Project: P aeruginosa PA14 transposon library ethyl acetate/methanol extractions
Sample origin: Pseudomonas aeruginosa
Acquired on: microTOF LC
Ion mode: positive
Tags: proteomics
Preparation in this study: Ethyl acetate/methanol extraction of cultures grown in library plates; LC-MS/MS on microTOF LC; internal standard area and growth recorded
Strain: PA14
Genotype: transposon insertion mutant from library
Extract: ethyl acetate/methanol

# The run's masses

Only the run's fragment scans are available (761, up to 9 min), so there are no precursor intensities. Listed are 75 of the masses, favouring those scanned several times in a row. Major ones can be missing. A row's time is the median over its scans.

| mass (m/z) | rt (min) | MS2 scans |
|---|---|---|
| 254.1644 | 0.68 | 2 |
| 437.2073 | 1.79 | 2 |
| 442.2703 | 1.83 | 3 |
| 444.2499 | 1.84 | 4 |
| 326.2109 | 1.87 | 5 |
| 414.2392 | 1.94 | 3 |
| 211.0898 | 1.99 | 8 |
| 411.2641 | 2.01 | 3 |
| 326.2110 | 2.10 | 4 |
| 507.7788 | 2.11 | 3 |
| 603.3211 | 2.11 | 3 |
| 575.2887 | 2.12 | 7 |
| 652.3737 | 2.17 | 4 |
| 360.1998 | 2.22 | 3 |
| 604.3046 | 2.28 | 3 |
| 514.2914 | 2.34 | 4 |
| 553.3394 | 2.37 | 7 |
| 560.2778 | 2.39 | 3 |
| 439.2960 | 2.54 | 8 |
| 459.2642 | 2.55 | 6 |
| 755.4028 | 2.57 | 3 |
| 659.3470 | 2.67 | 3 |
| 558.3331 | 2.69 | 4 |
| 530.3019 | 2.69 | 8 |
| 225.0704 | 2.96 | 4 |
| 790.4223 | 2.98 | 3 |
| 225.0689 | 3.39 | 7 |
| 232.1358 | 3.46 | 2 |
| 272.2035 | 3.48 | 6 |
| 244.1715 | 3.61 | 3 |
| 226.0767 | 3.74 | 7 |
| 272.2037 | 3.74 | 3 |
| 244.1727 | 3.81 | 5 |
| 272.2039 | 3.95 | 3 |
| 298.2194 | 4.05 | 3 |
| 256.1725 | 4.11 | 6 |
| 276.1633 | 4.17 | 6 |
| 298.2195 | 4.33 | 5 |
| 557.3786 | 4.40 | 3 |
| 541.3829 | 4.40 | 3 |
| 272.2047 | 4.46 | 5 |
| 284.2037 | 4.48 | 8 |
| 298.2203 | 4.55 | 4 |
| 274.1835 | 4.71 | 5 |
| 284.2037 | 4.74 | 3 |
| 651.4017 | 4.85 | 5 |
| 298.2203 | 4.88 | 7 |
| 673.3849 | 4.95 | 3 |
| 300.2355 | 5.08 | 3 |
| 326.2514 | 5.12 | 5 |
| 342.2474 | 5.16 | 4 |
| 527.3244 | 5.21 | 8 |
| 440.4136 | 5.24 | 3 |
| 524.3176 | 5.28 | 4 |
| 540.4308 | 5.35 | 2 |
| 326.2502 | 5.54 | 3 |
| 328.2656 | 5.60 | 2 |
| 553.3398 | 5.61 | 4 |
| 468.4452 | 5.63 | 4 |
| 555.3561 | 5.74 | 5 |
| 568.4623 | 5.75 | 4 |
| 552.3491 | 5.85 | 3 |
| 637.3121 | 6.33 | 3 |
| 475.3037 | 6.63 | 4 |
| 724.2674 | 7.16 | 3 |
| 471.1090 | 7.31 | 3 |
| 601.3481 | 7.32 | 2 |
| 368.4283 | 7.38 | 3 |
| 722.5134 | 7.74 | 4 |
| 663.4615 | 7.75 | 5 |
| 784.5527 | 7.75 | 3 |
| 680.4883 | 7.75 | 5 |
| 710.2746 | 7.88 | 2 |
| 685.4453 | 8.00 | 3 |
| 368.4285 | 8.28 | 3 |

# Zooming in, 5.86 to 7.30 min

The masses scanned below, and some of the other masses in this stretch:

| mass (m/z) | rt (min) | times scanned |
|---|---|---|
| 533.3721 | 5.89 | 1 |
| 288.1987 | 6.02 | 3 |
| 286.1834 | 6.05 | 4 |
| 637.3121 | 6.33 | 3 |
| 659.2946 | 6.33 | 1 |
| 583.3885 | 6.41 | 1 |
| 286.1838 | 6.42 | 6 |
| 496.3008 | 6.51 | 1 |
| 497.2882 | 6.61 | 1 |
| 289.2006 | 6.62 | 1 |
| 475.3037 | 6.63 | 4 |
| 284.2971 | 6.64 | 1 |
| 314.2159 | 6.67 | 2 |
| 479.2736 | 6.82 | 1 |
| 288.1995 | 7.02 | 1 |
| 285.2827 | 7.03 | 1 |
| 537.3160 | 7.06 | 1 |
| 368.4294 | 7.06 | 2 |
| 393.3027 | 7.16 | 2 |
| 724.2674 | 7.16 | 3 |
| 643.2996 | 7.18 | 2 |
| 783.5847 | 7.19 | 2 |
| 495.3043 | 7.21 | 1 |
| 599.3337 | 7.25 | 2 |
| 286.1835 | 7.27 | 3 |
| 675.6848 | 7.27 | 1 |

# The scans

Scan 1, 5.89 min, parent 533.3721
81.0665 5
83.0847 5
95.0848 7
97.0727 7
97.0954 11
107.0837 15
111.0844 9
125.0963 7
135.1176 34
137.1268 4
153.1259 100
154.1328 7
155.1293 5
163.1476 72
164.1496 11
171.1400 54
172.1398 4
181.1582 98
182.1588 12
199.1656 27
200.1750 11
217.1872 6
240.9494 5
[M+H]+ of C28H52O9; a weak lead is CCCCCCCCCC(CC(=O)OC(CCCCCCC)CC(=O)O)OC1OC(C)C(O)C(O)C1O or something close to it. Likely class: Fatty Acyls.
Peak formulas, by exact mass:
  m/z 181.1582 C12H21O+
  m/z 163.1476 C12H19+
  m/z 153.1259 C10H17O+
  m/z 135.1176 C10H15+
  m/z 125.0963 C8H13O+
  m/z 107.0837 C8H11+
  m/z 95.0848 C7H11+
  m/z 83.0847 C6H11+
Chance of each structure for C28H52O9 [M+H]+:
  CCCCCCCCCC(CC(=O)OC(CCCCCCC)CC(=O)O)OC1OC(C)C(O)C(O)C1O (26%)
  CCCCCCCCCC(CC(=O)O)OC(=O)CC(CCCCCCC)OC1OC(C)C(O)C(O)C1O (18%)
  something else (56%)

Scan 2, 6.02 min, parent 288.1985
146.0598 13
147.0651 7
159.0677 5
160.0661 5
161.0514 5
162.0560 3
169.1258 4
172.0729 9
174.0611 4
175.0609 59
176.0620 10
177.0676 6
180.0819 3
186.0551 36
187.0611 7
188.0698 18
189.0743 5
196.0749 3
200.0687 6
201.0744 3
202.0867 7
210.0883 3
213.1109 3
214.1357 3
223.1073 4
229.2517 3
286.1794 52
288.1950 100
Composition C18H26NO2+; not identified further.

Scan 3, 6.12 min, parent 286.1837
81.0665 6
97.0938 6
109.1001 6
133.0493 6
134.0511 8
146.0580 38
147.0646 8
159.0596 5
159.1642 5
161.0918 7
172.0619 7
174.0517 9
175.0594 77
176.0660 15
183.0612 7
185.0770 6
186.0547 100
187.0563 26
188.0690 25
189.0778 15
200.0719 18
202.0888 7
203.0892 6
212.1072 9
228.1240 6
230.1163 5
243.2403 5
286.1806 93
Best ion formula, uncertain: C18H24NO2+. A better scan would help confirm this.
Peak formulas, by exact mass:
  m/z 286.1806 C18H24NO2+ (precursor)
  m/z 230.1163 C14H16NO2+ (loss of C4H8)
  m/z 212.1072 C14H14NO+ (loss of C4H10O)
  m/z 200.0719 C12H10NO2+ (loss of C6H14)
  m/z 188.0690 C11H10NO2+ (loss of C7H14)
  m/z 186.0547 C11H8NO2+
  m/z 109.1001 C8H13+
Chance of each structure for C18H23NO2 [M+H]+:
  1-hydroxy-2-(non-1-en-1-yl)quinolin-4-one, CCCCCCCC=Cc1cc(=O)c2ccccc2n1O (28%)
  something else (72%)

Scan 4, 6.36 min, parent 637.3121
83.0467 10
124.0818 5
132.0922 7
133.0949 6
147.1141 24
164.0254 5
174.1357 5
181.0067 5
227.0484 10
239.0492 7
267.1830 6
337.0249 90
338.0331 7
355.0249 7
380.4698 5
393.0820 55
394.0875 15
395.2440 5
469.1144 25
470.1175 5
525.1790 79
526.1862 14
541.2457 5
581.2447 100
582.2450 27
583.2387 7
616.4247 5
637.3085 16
Best ion formula, uncertain: C33H51O8P2+.
Peak formulas, by exact mass:
  m/z 637.3085 C33H51O8P2+ (precursor)
  m/z 581.2447 C29H43O8P2+ (loss of C4H8)
  m/z 541.2457 C27H43O7P2+ (loss of C6H8O)
  m/z 525.1790 C25H35O8P2+
  m/z 469.1144 C21H27O8P2+
  m/z 393.0820 C15H23O8P2+
  m/z 181.0067 C8H6O3P+
Chance of each structure for C33H50O8P2 [M+H]+:
  CC(C)(C)c1ccc(OP2(=O)OCC3(CO2)COP(=O)(Oc2ccc(C(C)(C)C)cc2C(C)(C)C)OC3)c(C(C)(C)C)c1 (47%)
  something else (53%)

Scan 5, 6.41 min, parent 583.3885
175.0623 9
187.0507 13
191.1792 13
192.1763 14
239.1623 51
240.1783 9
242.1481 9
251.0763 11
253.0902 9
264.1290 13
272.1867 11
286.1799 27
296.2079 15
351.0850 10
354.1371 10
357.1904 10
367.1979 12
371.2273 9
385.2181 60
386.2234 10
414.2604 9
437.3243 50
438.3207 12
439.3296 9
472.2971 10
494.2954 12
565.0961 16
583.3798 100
Best ion formula, uncertain: C30H56NaO9+. A better scan would help confirm this.
Peak formulas, by exact mass:
  m/z 583.3798 C30H56NaO9+ (precursor)
  m/z 437.3243 C24H46NaO5+
  m/z 371.2273 C16H35O9+
  m/z 367.1979 C16H31O9+
  m/z 253.0902 C9H17O8+
Chance of each structure for C30H56O9 [M+Na]+:
  CCCCCCCCCC(CC(=O)O)OC(=O)CC(CCCCCCCCC)OC1OC(C)C(O)C(O)C1O (31%)
  something else (69%)

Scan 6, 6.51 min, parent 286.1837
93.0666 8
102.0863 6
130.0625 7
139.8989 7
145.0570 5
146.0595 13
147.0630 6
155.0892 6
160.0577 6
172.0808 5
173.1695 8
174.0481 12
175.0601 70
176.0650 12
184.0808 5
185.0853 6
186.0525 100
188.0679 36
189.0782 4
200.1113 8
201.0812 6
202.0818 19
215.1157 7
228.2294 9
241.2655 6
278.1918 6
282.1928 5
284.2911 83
Best ion formula, uncertain: C18H24NO2+. A better scan would help confirm this. Much of the strong signal is not assigned to this ion.

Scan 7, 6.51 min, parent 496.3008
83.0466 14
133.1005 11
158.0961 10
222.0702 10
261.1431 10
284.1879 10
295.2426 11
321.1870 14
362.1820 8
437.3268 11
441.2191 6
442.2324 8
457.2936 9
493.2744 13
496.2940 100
Best ion formula, uncertain: C28H44NNaO3P+. This ion alone may not settle the call.

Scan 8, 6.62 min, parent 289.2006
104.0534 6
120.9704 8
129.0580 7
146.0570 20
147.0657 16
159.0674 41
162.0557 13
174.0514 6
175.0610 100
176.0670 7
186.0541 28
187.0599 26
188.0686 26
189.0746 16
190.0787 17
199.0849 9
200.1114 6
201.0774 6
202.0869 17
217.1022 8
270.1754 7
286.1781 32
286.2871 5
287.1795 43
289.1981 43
Best ion formula, uncertain: C18H26NO2+. What was isolated is the M+1 isotope of that ion.

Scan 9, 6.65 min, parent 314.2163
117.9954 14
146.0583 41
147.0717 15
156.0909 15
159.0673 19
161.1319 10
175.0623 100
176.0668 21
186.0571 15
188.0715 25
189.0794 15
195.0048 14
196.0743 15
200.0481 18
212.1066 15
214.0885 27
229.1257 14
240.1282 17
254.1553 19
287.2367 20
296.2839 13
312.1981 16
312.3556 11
Likely metal adduct ion. A better scan would help confirm this.

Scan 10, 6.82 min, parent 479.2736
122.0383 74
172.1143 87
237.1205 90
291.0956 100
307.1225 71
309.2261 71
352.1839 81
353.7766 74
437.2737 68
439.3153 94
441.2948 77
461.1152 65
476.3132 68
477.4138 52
Best ion formula, uncertain: C28H41NaO3P+. This ion alone may not settle the call.

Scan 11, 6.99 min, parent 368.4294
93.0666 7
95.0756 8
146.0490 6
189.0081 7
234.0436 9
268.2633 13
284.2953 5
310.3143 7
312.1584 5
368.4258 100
Best ion formula, uncertain: C25H54N+. A better scan would help confirm this.

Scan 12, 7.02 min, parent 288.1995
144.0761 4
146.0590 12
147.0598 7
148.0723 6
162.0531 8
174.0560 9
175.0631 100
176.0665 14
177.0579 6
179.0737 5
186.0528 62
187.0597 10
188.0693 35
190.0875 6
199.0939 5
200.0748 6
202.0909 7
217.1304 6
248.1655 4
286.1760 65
Likely calcium adduct ion: CaC17H30N+.

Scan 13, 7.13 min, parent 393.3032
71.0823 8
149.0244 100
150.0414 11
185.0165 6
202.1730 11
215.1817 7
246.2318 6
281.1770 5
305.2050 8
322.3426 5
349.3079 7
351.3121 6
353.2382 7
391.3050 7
Best ion formula, uncertain: C22H42NaO4+. A better scan would help confirm this.

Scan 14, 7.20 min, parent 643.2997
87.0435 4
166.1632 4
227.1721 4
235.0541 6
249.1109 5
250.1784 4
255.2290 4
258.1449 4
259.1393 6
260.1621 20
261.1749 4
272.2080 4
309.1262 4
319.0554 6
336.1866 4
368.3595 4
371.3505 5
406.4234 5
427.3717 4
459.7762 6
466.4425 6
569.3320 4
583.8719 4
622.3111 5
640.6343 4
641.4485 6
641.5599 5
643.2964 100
Best ion formula, uncertain: C33H50NaO7P2+. This ion alone may not settle the call.

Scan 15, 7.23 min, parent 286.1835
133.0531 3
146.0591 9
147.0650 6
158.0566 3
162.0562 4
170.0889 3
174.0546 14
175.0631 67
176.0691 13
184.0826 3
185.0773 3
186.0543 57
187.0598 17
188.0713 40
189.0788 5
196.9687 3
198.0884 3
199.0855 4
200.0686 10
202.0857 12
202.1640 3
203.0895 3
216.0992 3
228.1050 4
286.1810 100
Likely calcium adduct ion: CaC15H29NNa+.

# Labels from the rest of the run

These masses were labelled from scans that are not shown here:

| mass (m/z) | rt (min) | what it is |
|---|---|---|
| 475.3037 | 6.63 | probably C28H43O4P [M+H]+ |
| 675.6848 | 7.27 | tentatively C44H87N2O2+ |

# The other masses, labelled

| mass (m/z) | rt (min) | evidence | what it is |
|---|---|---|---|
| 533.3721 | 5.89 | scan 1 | tentatively CCCCCCCCCC(CC(=O)OC(CCCCCCC)CC(=O)O)OC1OC(C)C(O)C(O)C1O or an isomer, C28H52O9 [M+H]+ |
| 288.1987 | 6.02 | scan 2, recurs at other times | probably C18H26NO2+ (perhaps background, or a peak's tail) |
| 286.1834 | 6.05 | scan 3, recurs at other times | tentatively C18H24NO2+ (perhaps background, or a peak's tail) |
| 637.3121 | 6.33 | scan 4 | tentatively C33H51O8P2+ |
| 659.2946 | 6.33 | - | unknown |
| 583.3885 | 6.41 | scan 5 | tentatively C30H56NaO9+ |
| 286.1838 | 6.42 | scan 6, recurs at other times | tentatively C18H24NO2+ (the spectrum may be mixed) (perhaps background, or a peak's tail) |
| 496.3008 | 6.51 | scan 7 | tentatively C28H44NNaO3P+ |
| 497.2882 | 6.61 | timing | probably [M+Na]+ of the molecule that gives 475.3037 (C28H43O4P) |
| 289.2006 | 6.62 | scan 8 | perhaps an isotope peak of C18H26NO2+ |
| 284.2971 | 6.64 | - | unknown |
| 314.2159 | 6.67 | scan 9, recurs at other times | probably a metal adduct ion (perhaps background, or a peak's tail) |
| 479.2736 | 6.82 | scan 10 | tentatively C28H41NaO3P+ |
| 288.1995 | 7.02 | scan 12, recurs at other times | probably a calcium adduct ion (perhaps background, or a peak's tail) |
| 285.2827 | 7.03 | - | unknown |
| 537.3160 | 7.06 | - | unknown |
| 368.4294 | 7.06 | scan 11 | tentatively C25H54N+ |
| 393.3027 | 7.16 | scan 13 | tentatively C22H42NaO4+ |
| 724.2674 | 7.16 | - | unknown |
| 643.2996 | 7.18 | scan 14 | tentatively C33H50NaO7P2+ |
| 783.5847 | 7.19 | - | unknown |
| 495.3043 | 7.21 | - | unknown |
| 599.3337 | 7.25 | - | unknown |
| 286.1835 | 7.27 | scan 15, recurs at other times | probably a calcium adduct ion (perhaps background, or a peak's tail) |

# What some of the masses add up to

- At 6.63 min, 2 masses probably come from one molecule, C28H43O4P: 475.3037 [M+H]+ and 497.2882 [M+Na]+.